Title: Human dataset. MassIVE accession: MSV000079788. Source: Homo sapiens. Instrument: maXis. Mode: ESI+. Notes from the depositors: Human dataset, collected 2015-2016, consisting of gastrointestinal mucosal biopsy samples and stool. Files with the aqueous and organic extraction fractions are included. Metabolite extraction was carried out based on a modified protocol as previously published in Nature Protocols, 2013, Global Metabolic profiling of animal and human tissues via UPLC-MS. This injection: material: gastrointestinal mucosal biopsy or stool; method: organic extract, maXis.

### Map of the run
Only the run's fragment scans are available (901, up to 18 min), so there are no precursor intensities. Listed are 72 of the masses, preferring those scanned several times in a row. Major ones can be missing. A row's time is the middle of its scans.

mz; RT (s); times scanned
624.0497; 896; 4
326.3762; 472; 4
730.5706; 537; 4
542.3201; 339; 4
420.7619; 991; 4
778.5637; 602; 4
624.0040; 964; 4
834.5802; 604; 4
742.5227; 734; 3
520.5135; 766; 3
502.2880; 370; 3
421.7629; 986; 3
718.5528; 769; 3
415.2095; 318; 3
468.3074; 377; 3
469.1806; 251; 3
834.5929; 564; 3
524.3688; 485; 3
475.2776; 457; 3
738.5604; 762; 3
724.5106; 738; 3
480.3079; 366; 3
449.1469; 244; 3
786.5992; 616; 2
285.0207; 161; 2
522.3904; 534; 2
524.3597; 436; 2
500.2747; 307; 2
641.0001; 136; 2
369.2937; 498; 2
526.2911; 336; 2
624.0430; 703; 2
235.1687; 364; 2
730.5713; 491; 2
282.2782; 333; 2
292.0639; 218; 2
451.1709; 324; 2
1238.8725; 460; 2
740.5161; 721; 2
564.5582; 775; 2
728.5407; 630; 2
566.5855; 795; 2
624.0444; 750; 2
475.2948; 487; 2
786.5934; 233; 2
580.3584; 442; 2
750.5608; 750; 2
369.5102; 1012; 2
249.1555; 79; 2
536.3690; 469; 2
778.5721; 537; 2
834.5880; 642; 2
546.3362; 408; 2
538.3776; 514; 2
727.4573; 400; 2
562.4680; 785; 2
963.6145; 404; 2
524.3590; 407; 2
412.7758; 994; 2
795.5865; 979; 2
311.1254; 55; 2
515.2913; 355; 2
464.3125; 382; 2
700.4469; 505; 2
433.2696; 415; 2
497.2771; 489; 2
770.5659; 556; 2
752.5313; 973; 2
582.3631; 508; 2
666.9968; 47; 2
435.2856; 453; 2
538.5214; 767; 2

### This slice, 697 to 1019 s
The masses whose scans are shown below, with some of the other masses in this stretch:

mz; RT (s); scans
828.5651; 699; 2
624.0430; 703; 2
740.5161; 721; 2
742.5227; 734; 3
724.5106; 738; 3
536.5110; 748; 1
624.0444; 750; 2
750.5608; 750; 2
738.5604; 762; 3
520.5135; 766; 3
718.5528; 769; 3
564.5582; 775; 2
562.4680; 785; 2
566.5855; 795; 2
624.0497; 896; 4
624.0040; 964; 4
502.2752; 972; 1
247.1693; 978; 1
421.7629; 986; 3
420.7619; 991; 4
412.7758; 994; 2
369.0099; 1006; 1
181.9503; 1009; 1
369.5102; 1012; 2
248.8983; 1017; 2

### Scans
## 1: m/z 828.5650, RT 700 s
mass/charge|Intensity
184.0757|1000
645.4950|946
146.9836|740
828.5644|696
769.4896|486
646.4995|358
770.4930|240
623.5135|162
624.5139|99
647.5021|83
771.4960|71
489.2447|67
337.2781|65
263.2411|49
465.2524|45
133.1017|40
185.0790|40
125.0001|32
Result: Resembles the [M+Na]+ spectrum of PC 34:1 (m/z 782.5670); the precursor differs by +CH2O2. Formula C43H84NO10P, [M+Na]+. Treat the relationship as a lead only.
Peaks: 146.9836: C4H4O4P+ | 828.5644: C43H84NNaO10P+ (precursor)

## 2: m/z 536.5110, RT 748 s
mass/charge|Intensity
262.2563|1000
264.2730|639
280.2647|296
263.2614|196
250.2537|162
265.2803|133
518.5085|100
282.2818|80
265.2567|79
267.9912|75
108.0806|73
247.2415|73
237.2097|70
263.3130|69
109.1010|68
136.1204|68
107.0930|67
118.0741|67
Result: Fragments with one fitting formula: 109.1010 C8H13+, 108.0806 C7H10N+. Formula: undetermined. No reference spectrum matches.

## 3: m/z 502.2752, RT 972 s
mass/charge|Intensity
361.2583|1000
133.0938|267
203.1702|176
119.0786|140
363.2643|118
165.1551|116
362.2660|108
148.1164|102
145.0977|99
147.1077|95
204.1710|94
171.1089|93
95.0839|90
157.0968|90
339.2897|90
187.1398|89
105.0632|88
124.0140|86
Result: Best ion formula, uncertain: C26H41NNaO7+.
Peaks: 204.1710: C12H23NNa+ | 361.2583: C19H37O6+

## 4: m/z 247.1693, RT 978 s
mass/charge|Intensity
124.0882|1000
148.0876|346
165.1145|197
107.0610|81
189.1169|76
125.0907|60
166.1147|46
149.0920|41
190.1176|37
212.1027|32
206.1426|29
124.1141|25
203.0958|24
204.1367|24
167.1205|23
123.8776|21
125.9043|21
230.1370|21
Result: Best ion formula, uncertain: C16H23O2+. A better scan would help confirm this.
Peaks: 148.0876: C10H12O+•

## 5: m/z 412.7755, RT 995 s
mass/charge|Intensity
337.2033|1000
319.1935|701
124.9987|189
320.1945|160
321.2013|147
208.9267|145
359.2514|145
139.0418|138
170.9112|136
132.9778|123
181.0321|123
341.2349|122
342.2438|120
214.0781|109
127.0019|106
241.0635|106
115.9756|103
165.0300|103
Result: Fragments with one fitting formula: 127.0019 C5H3O4+. Formula: undetermined. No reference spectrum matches.

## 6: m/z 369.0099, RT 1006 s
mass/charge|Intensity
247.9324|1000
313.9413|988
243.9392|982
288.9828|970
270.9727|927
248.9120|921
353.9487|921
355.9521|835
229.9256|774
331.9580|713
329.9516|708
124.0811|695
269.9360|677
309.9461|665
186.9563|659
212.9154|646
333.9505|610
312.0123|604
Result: Reads as inorganic or metal-containing ion.

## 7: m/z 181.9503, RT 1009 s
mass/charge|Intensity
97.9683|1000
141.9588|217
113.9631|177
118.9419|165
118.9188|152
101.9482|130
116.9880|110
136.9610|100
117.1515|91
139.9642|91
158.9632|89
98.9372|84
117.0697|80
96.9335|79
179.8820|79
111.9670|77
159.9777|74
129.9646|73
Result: Reads as inorganic or metal-containing ion.

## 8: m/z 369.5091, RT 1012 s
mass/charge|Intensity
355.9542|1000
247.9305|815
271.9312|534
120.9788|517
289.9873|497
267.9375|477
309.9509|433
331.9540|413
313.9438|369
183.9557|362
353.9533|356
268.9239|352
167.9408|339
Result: Reads as inorganic or metal-containing ion.

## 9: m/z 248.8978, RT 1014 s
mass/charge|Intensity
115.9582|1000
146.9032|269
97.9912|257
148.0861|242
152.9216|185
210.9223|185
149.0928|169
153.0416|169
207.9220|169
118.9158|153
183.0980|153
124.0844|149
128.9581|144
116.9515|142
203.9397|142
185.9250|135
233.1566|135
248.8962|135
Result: Reads as inorganic or metal-containing ion.

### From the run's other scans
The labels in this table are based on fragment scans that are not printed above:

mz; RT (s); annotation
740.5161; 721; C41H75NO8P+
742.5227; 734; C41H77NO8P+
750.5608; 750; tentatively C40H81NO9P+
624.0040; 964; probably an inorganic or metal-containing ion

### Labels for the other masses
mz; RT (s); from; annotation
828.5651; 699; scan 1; probably C43H84NO10P [M+Na]+
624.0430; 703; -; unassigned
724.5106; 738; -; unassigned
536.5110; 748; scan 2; unassigned
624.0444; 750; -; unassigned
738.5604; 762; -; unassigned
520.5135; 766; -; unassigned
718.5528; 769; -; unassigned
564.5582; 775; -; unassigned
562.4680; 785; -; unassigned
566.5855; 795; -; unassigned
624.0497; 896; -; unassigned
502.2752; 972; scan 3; tentatively C26H41NNaO7+
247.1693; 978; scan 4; tentatively C16H23O2+
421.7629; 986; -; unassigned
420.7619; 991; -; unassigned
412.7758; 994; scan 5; unassigned
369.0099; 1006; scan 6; probably an inorganic or metal-containing ion
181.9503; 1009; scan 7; probably an inorganic or metal-containing ion
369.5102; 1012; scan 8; probably an inorganic or metal-containing ion
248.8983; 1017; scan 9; probably an inorganic or metal-containing ion